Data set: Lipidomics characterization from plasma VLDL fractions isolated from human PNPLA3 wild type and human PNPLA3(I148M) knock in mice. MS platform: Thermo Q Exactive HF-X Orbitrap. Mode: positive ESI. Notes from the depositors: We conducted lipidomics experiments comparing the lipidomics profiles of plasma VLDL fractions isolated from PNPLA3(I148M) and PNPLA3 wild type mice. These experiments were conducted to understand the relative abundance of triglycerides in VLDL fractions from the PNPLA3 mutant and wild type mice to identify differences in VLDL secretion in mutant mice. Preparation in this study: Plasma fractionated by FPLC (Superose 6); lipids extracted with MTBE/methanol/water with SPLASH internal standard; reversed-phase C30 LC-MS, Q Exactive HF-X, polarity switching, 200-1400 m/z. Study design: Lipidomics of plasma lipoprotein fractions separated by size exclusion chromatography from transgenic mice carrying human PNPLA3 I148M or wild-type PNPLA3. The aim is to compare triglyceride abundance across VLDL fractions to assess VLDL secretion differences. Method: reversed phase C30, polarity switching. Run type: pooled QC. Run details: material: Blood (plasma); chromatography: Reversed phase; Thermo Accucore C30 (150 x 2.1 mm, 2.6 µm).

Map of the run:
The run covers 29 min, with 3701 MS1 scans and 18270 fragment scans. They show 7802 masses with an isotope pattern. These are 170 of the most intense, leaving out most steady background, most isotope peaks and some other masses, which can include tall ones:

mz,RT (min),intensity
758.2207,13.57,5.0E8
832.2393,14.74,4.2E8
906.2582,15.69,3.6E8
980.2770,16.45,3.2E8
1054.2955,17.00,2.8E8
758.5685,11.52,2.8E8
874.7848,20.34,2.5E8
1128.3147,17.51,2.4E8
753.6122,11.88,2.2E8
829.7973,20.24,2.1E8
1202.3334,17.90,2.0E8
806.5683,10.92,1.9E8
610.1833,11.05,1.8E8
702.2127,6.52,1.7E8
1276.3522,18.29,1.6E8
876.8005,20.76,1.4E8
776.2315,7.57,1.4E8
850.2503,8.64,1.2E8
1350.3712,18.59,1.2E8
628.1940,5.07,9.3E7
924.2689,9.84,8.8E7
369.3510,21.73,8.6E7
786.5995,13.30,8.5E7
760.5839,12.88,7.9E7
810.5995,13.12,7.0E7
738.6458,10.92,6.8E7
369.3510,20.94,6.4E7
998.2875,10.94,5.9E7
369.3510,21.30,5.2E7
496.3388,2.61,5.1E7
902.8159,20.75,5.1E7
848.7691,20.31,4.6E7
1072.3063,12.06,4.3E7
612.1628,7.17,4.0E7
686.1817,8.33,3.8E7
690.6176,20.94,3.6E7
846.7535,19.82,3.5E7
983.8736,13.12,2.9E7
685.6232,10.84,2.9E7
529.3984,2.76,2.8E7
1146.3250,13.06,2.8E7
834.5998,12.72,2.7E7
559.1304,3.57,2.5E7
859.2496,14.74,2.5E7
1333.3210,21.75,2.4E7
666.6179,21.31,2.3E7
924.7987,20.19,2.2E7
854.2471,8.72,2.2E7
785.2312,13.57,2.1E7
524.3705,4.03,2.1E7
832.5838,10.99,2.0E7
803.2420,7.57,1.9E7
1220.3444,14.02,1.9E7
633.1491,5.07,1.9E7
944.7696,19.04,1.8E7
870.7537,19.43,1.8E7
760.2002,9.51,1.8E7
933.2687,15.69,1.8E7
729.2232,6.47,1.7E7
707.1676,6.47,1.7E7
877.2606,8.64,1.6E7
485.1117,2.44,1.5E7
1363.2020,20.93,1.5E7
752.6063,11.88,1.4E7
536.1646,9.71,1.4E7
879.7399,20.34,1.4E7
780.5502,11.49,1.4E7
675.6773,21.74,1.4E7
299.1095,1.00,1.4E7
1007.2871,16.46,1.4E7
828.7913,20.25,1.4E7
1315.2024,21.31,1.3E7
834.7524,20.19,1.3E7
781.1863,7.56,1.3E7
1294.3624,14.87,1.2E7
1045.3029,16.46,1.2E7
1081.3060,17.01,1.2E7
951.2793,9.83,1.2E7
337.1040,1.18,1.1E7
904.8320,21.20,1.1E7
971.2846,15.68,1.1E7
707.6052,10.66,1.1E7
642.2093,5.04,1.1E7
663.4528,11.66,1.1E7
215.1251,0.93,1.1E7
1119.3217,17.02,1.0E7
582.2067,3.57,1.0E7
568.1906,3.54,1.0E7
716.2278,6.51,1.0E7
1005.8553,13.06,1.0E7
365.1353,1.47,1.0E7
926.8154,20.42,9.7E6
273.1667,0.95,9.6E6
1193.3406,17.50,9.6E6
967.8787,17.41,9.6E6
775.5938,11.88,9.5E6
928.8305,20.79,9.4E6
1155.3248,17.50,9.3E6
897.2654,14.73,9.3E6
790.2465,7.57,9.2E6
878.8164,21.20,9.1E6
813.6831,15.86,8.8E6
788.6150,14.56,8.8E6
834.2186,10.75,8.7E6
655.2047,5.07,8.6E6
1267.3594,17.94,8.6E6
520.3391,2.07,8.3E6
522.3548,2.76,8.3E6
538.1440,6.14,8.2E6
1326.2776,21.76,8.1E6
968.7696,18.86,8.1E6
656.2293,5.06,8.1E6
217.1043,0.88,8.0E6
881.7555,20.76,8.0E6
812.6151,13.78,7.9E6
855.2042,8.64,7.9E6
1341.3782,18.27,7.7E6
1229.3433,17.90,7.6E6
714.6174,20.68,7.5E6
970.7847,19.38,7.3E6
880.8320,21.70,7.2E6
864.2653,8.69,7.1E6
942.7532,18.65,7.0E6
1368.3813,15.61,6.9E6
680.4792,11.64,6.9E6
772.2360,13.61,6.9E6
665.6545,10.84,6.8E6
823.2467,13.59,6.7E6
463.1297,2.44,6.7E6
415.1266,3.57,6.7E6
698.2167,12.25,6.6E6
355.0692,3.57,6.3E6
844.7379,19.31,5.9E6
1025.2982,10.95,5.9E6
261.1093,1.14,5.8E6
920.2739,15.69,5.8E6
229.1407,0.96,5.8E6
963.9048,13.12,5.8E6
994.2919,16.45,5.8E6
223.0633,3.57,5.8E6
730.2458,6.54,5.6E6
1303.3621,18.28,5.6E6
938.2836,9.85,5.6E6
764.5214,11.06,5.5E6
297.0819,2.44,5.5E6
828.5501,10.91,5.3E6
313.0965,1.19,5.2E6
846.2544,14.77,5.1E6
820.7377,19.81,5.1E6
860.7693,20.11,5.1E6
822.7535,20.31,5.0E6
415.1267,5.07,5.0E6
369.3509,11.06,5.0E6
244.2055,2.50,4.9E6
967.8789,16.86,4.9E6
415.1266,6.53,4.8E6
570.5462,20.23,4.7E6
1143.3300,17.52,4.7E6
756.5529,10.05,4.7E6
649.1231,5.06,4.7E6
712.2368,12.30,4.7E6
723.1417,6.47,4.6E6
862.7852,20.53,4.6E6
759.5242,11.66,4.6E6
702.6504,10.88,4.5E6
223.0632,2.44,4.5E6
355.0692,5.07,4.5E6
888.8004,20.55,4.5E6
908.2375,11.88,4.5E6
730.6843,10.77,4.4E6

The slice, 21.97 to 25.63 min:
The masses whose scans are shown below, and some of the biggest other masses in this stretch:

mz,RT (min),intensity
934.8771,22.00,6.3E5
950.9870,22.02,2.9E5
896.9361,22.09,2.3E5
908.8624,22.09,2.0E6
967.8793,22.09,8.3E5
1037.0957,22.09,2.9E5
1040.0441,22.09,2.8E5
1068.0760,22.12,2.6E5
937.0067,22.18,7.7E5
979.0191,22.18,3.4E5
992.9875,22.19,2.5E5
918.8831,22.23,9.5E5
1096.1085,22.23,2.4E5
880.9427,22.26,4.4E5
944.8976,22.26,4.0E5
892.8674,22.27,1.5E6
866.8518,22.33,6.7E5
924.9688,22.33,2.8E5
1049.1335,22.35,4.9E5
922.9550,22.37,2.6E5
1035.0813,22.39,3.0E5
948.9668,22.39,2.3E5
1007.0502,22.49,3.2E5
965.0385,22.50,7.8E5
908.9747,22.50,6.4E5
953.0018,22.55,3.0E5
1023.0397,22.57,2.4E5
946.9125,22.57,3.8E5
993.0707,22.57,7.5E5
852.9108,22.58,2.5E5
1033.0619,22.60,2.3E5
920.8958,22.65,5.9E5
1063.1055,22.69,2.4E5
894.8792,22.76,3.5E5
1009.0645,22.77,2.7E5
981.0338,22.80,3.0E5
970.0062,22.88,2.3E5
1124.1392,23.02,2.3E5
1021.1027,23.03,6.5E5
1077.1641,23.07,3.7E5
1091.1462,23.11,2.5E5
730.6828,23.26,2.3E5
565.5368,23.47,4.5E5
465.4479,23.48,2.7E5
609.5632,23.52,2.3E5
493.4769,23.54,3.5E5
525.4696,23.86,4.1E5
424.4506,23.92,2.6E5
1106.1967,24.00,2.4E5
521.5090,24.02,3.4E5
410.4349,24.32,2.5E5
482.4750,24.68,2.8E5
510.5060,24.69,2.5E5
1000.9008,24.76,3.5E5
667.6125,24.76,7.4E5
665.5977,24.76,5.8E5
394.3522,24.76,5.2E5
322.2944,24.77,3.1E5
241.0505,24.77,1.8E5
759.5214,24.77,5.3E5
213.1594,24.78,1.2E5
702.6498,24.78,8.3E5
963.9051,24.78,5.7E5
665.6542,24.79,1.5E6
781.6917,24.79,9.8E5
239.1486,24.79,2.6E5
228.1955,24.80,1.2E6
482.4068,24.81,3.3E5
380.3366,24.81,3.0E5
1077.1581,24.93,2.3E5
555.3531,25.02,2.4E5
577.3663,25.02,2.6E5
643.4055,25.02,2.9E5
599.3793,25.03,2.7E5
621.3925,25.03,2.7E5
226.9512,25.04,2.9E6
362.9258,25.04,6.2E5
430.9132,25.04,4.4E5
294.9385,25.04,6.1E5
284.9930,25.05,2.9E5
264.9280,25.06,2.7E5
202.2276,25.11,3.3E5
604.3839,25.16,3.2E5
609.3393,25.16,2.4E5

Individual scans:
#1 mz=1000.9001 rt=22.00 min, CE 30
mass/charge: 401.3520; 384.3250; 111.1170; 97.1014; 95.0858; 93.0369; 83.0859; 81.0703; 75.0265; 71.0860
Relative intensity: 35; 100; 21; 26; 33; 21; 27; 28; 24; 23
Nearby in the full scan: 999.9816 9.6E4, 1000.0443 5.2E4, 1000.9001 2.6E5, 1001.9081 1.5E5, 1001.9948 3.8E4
Fragments with one fitting formula: 97.1014 C7H13+, 95.0858 C7H11+, 83.0859 C6H11+, 81.0703 C6H9+, 71.0860 C5H11+.

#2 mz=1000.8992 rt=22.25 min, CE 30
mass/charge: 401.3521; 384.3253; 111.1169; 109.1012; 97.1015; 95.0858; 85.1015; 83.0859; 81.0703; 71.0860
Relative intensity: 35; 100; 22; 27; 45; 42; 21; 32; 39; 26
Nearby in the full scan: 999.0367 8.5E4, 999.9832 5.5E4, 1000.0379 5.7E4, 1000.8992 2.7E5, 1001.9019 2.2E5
Fragments with one fitting formula: 109.1012 C8H13+, 97.1015 C7H13+, 95.0858 C7H11+, 83.0859 C6H11+, 81.0703 C6H9+.

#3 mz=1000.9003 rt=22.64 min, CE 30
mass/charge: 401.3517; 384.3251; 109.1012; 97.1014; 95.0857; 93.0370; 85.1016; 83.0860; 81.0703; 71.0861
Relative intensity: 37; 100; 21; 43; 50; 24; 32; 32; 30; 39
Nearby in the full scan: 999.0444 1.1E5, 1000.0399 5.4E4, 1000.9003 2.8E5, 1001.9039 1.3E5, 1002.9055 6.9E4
Fragments with one fitting formula: 97.1014 C7H13+, 95.0857 C7H11+, 85.1016 C6H13+, 83.0860 C6H11+, 71.0861 C5H11+.

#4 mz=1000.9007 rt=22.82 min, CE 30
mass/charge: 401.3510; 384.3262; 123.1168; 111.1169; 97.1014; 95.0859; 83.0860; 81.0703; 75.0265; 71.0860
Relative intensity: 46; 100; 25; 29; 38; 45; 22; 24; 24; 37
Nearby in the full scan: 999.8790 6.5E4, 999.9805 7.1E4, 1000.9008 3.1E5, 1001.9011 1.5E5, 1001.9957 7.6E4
Fragments with one fitting formula: 123.1168 C9H15+, 111.1169 C8H15+, 97.1014 C7H13+, 95.0859 C7H11+, 71.0860 C5H11+.

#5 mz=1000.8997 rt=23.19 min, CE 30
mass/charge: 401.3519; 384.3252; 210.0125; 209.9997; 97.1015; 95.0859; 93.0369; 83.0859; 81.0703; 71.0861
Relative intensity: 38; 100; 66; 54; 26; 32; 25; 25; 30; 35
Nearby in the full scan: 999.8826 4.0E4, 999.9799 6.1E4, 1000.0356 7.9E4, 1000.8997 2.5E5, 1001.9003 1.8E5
Fragments with one fitting formula: 97.1015 C7H13+, 95.0859 C7H11+, 83.0859 C6H11+, 81.0703 C6H9+, 71.0861 C5H11+.

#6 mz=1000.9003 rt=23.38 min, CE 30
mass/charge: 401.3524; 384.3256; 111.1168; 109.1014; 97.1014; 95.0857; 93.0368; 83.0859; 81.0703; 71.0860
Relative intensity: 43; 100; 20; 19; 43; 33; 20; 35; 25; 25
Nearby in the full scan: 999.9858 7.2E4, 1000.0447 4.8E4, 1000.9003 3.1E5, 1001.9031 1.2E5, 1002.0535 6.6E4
Fragments with one fitting formula: 97.1014 C7H13+, 95.0857 C7H11+, 83.0859 C6H11+, 81.0703 C6H9+, 71.0860 C5H11+.

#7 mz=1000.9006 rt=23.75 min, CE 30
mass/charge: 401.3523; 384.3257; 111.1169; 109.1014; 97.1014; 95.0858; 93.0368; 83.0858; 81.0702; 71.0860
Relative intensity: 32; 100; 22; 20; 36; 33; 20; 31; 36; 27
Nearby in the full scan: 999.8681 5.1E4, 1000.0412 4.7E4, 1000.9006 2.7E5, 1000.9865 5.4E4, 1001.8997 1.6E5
Fragments with one fitting formula: 97.1014 C7H13+, 95.0858 C7H11+, 83.0858 C6H11+, 81.0702 C6H9+, 71.0860 C5H11+.

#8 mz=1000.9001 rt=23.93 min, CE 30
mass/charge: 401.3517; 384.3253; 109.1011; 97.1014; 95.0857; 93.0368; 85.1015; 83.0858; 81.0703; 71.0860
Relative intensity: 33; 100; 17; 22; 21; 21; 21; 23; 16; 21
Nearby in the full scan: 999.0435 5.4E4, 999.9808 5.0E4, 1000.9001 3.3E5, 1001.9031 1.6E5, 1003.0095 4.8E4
Fragments with one fitting formula: 97.1014 C7H13+, 95.0857 C7H11+, 85.1015 C6H13+, 83.0858 C6H11+, 71.0860 C5H11+.

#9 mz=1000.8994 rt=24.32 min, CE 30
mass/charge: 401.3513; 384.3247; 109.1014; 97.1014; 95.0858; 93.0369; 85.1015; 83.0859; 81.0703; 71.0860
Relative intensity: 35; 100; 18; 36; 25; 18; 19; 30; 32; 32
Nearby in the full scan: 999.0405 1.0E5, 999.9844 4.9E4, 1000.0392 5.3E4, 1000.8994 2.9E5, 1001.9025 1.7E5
Fragments with one fitting formula: 97.1014 C7H13+, 95.0858 C7H11+, 83.0859 C6H11+, 81.0703 C6H9+, 71.0860 C5H11+.

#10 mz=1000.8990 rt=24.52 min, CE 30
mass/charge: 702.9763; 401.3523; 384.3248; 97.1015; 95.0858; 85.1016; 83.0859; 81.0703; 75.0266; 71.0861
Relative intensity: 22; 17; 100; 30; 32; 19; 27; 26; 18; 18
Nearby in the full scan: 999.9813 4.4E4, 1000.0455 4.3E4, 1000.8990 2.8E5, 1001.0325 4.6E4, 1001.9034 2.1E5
Fragments with one fitting formula: 97.1015 C7H13+, 95.0858 C7H11+, 85.1016 C6H13+, 83.0859 C6H11+, 81.0703 C6H9+.

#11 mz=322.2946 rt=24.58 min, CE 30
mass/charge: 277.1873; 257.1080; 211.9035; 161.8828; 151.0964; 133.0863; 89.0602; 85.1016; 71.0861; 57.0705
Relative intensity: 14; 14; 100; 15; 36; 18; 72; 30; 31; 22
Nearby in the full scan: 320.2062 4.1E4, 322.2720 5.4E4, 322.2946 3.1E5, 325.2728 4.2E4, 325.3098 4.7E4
Assigned product ions: 151.0964 C6H15O4+, 71.0861 C5H11+. The ion is C17H40NO4+. (p = 1.00) Likely class: Organooxygen compounds.

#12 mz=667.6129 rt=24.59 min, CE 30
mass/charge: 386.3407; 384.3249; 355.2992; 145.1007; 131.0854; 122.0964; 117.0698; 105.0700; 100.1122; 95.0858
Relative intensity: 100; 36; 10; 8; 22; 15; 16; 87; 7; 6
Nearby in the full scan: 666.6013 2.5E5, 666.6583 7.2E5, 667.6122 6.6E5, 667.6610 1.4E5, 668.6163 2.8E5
Fragments with one fitting formula: 131.0854 C10H11+, 122.0964 C8H12N+, 117.0698 C9H9+, 105.0700 C8H9+, 100.1122 C6H14N+.

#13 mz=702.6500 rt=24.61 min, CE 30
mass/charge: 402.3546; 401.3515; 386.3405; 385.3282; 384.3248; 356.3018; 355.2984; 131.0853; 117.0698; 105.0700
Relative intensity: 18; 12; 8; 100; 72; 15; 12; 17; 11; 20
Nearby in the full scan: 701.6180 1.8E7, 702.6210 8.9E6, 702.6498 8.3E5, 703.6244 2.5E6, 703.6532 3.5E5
Fragments with one fitting formula: 131.0853 C10H11+, 117.0698 C9H9+, 105.0700 C8H9+. The spectrum may be mixed.

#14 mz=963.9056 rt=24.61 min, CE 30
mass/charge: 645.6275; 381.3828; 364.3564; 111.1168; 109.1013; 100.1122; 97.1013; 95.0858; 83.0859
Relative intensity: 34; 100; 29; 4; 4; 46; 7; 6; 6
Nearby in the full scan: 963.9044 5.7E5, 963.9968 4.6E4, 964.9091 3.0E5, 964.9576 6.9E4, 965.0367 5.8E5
Fragments with one fitting formula: 100.1122 C6H14N+, 97.1013 C7H13+, 95.0858 C7H11+, 83.0859 C6H11+.

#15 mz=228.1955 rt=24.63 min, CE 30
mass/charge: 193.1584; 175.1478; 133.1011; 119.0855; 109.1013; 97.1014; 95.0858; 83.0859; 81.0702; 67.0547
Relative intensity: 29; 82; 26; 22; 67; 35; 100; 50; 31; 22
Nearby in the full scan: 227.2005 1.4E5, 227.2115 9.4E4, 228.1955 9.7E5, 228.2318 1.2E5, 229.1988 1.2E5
Assigned ions: 175.1478 C13H19+, 109.1013 C8H13+, 95.0858 C7H11+. The ion is C13H26NO2+. (p = 1.00) Likely class: Fatty Acyls.

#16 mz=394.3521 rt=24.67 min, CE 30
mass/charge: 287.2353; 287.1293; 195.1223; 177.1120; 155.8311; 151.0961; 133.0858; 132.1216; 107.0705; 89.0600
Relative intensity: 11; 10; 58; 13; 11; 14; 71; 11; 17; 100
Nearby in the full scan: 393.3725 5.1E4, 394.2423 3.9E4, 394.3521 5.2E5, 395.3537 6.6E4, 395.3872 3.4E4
Assigned ions: 195.1223 C8H19O5+, 151.0961 C6H15O4+, 107.0705 C4H11O3+. Ion C21H48NO5+, likely [M+NH4]+ of C21H44O5; structure open. (p = 0.94). Likely class: Organooxygen compounds.
Structure candidates for C21H44O5 [M+NH4]+, most likely first:
  2-[2-[2-(2-tridecoxyethoxy)ethoxy]ethoxy]ethanol, CCCCCCCCCCCCCOCCOCCOCCOCCO 9%
  2-[2-[2-(2-tridecan-7-yloxyethoxy)ethoxy]ethoxy]ethanol, CCCCCCC(CCCCCC)OCCOCCOCCOCCO 6%
  CCCCCCCCCCCC(C)OCCOCCOCCOCCO (in silico) 4%
  other 81%

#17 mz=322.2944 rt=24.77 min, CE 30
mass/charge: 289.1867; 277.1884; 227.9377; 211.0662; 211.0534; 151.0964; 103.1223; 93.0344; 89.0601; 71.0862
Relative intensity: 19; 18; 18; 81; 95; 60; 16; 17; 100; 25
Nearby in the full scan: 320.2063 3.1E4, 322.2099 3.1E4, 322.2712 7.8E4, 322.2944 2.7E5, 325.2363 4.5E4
Assigned product ions: 151.0964 C6H15O4+, 71.0862 C5H11+. Ion C17H40NO4+, likely [M+NH4]+ of C17H36O4; structure open. Much of the strong signal is not assigned to this ion.

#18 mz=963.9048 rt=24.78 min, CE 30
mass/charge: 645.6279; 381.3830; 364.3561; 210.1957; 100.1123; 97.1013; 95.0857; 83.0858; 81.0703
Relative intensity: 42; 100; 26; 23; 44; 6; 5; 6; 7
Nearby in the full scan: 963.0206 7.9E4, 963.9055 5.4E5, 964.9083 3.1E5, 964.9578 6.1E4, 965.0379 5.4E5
Fragments with one fitting formula: 100.1123 C6H14N+, 97.1013 C7H13+, 95.0857 C7H11+, 83.0858 C6H11+, 81.0703 C6H9+.

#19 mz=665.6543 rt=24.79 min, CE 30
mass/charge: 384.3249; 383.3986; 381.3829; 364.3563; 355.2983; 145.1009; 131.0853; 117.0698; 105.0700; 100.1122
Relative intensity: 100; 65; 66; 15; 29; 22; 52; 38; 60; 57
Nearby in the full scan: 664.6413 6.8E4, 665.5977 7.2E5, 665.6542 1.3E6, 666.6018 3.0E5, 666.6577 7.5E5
Fragments: 131.0853 C10H11+, 105.0700 C8H9+, 100.1122 C6H14N+. Ion C42H85N2O3+, likely [M+H]+ of C42H84N2O3; structure open.

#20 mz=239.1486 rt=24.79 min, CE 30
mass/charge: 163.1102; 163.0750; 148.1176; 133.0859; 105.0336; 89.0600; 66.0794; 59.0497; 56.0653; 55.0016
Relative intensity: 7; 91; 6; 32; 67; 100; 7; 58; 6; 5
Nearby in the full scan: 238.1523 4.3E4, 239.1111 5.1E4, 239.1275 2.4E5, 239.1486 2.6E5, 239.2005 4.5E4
Fragments: 133.0859 C6H13O3+, 105.0336 C7H5O+, 89.0600 C4H9O2+, 59.0497 C3H7O+. Tentatively pentaethylene glycol, OCCOCCOCCOCCOCCO or a related isomer (C10H22O6, [M+H]+). (p = 0.62) The spectrum may be mixed.
Structure candidates for C10H22O6 [M+H]+, most likely first:
  pentaethylene glycol, OCCOCCOCCOCCOCCO 26%
  other 74%

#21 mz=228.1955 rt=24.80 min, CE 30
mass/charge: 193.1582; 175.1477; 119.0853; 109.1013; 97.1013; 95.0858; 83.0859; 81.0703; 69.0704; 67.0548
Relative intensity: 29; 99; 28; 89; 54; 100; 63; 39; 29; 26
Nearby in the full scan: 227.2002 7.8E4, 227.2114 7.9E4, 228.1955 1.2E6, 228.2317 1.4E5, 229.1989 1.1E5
Fragments: 175.1477 C13H19+, 109.1013 C8H13+, 95.0858 C7H11+. The ion is C13H26NO2+. (p = 1.00) Likely class: Fatty Acyls.

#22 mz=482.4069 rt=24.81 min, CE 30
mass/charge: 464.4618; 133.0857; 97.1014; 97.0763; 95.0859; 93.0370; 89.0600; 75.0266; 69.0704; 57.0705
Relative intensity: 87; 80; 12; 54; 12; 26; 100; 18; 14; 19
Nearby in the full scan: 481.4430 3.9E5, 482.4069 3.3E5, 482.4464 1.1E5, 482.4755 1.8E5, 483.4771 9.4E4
Fragments with one fitting formula: 133.0857 C6H13O3+, 97.0763 C5H9N2+, 95.0859 C7H11+, 89.0600 C4H9O2+, 69.0704 C5H9+. Commonly read as 133.0857 (polyethylene glycol unit), 89.0600 (polyethylene glycol unit), though other structures fit. The spectrum may be mixed.

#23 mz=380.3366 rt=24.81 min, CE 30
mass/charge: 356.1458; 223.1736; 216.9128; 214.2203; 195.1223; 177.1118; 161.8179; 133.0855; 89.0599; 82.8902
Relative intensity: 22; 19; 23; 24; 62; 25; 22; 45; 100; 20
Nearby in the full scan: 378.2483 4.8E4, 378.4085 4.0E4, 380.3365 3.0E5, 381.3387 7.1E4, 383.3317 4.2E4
Likely 3,6,9,12-Tetraoxatetracosan-1-ol, CCCCCCCCCCCCOCCOCCOCCOCCO or a close isomer (C20H42O5, [M+NH4]+). (p = 0.83) Likely class: Organooxygen compounds.

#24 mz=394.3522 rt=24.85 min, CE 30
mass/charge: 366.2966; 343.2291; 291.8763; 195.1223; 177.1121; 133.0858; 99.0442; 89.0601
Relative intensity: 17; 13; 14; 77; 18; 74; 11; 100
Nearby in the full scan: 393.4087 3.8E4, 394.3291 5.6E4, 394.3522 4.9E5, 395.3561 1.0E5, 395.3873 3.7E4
Assigned ions: 195.1223 C8H19O5+, 99.0442 C5H7O2+. Ion C21H48NO5+, likely [M+NH4]+ of C21H44O5; structure open. (p = 0.95). Likely class: Organooxygen compounds.
Structure candidates for C21H44O5 [M+NH4]+, most likely first:
  2-[2-[2-(2-tridecoxyethoxy)ethoxy]ethoxy]ethanol, CCCCCCCCCCCCCOCCOCCOCCOCCO 9%
  2-[2-[2-(2-tridecan-7-yloxyethoxy)ethoxy]ethoxy]ethanol, CCCCCCC(CCCCCC)OCCOCCOCCOCCO 6%
  CCCCCCCCCCCC(C)OCCOCCOCCOCCO (in silico) 4%
  other 81%

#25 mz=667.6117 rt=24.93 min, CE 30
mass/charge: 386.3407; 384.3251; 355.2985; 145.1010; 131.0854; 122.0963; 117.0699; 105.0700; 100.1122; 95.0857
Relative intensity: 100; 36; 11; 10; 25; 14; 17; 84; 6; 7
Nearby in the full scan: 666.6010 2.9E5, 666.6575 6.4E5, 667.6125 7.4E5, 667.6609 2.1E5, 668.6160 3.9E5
Fragments with one fitting formula: 145.1010 C11H13+, 131.0854 C10H11+, 122.0963 C8H12N+, 117.0699 C9H9+, 105.0700 C8H9+.

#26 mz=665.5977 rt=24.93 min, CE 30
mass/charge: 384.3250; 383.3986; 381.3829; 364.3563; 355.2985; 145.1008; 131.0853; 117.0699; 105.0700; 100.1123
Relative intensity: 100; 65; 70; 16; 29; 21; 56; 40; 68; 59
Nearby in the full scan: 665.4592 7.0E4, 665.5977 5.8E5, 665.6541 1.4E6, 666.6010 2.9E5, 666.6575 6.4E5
Fragments with one fitting formula: 145.1008 C11H13+, 131.0853 C10H11+, 117.0699 C9H9+, 105.0700 C8H9+, 100.1123 C6H14N+. The spectrum may be mixed.

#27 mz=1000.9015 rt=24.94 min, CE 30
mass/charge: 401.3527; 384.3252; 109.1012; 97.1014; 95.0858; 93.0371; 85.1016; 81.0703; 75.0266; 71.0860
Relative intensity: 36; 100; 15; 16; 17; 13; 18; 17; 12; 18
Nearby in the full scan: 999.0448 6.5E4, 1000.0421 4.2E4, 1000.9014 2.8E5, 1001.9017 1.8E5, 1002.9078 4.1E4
Fragments with one fitting formula: 97.1014 C7H13+, 95.0858 C7H11+, 85.1016 C6H13+, 81.0703 C6H9+, 71.0860 C5H11+.

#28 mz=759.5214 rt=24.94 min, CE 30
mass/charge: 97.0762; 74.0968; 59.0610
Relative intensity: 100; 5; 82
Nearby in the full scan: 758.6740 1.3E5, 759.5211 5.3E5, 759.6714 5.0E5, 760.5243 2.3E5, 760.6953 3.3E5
Fragments with one fitting formula: 97.0762 C5H9N2+, 74.0968 C4H12N+. The spectrum may be mixed.

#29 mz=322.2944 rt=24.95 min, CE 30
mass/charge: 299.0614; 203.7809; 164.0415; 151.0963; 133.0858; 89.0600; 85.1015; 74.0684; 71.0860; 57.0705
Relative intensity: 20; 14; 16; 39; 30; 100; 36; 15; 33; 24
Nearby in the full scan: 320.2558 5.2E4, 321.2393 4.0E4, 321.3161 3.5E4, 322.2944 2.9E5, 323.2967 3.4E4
Fragment formulas: 151.0963 C6H15O4+, 85.1015 C6H13+, 71.0860 C5H11+, 57.0705 C4H9+. Tentatively 2-[2-(2-undecoxyethoxy)ethoxy]ethanol, CCCCCCCCCCCOCCOCCOCCO or a related isomer (C17H36O4, [M+NH4]+). (p = 0.53). Likely class: Organooxygen compounds.
Structure candidates for C17H36O4 [M+NH4]+, most likely first:
  2-[2-(2-undecoxyethoxy)ethoxy]ethanol, CCCCCCCCCCCOCCOCCOCCO 41%
  other 59%

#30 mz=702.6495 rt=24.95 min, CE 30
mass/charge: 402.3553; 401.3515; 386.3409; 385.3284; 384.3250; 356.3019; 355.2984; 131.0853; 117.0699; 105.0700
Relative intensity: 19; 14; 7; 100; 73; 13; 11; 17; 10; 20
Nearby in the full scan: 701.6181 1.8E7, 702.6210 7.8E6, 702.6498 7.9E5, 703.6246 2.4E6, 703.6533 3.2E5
Fragments with one fitting formula: 131.0853 C10H11+, 117.0699 C9H9+, 105.0700 C8H9+. The spectrum may be mixed.

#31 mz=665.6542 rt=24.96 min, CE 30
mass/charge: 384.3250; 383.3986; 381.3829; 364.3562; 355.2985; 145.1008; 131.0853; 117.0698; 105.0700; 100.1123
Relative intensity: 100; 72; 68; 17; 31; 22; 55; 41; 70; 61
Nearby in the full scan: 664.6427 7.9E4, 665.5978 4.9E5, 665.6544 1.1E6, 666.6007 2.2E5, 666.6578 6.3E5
Peaks explained: 131.0853 C10H11+, 117.0698 C9H9+, 105.0700 C8H9+, 100.1123 C6H14N+. Ion C42H85N2O3+, likely [M+H]+ of C42H84N2O3; structure open.

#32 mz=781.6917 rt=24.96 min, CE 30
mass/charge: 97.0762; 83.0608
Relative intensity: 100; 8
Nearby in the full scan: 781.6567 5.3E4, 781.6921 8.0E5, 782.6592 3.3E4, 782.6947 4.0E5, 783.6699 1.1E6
Fragments with one fitting formula: 97.0762 C5H9N2+, 83.0608 C4H7N2+.

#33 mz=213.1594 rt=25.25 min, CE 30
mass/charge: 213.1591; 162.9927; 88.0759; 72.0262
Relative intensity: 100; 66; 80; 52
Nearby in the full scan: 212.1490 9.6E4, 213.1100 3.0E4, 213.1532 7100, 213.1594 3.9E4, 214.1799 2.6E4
Tentative composition C11H21N2O2+. The spectrum may be mixed.

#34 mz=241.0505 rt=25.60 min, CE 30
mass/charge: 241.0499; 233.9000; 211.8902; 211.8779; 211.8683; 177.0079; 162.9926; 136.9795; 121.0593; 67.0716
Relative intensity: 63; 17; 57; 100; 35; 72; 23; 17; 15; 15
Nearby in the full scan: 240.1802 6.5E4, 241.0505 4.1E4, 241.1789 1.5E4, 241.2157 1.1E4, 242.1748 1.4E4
Likely inorganic or metal-containing ion. (p = 0.65) The spectrum may be mixed.

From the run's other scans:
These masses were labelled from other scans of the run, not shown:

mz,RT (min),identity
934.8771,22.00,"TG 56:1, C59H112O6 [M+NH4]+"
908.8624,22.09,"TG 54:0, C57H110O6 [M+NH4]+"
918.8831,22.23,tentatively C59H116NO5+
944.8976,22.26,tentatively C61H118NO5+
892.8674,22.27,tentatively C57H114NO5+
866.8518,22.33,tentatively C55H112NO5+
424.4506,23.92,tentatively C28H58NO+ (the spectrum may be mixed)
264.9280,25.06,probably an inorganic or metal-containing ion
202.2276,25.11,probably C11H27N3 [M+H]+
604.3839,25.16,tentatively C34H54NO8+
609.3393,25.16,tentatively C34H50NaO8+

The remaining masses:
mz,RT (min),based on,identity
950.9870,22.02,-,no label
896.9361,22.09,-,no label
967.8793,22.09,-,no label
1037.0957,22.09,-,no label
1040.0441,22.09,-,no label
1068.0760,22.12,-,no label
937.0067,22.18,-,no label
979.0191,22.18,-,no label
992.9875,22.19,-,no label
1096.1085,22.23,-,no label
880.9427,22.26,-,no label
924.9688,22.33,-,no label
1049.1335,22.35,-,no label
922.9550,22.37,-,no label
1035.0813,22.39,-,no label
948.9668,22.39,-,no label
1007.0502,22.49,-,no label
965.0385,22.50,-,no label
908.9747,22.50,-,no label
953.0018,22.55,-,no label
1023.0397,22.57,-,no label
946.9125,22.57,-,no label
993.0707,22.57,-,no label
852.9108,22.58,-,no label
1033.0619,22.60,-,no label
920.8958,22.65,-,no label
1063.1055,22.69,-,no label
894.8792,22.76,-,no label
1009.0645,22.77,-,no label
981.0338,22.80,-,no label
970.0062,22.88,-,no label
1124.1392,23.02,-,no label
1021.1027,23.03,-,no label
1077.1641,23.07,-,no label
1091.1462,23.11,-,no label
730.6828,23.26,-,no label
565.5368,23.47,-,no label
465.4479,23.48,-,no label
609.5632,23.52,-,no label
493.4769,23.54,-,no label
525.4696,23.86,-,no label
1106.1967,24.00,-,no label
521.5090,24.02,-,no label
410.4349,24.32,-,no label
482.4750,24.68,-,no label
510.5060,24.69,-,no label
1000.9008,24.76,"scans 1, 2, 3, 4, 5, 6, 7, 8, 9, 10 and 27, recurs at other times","no label (perhaps background, or a peak's tail)"
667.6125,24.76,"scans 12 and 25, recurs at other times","no label (perhaps background, or a peak's tail)"
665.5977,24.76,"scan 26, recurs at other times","no label (perhaps background, or a peak's tail)"
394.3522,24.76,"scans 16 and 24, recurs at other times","probably C21H44O5 [M+NH4]+ (perhaps background, or a peak's tail)"
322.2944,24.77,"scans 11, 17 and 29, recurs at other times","tentatively 2-[2-(2-undecoxyethoxy)ethoxy]ethanol or an isomer, C17H36O4 [M+NH4]+, usually a lab contaminant (perhaps background, or a peak's tail)"
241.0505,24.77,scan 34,probably an inorganic or metal-containing ion
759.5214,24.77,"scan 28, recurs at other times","no label (perhaps background, or a peak's tail)"
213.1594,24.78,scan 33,tentatively C11H21N2O2+ (the spectrum may be mixed)
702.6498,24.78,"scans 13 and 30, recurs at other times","no label (perhaps background, or a peak's tail)"
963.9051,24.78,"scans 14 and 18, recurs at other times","no label (perhaps background, or a peak's tail)"
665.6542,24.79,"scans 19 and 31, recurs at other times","probably C42H84N2O3 [M+H]+ (perhaps background, or a peak's tail)"
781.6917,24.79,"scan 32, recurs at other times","no label (perhaps background, or a peak's tail)"
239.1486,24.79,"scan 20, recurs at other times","tentatively pentaethylene glycol or an isomer, C10H22O6 [M+H]+ (the spectrum may be mixed), usually a lab contaminant (perhaps background, or a peak's tail)"
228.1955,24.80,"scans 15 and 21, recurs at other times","C13H26NO2+ (perhaps background, or a peak's tail)"
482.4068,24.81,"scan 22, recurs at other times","no label (perhaps background, or a peak's tail)"
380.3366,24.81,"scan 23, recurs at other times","likely 3,6,9,12-Tetraoxatetracosan-1-ol or an isomer, C20H42O5 [M+NH4]+, usually a lab contaminant (perhaps background, or a peak's tail)"
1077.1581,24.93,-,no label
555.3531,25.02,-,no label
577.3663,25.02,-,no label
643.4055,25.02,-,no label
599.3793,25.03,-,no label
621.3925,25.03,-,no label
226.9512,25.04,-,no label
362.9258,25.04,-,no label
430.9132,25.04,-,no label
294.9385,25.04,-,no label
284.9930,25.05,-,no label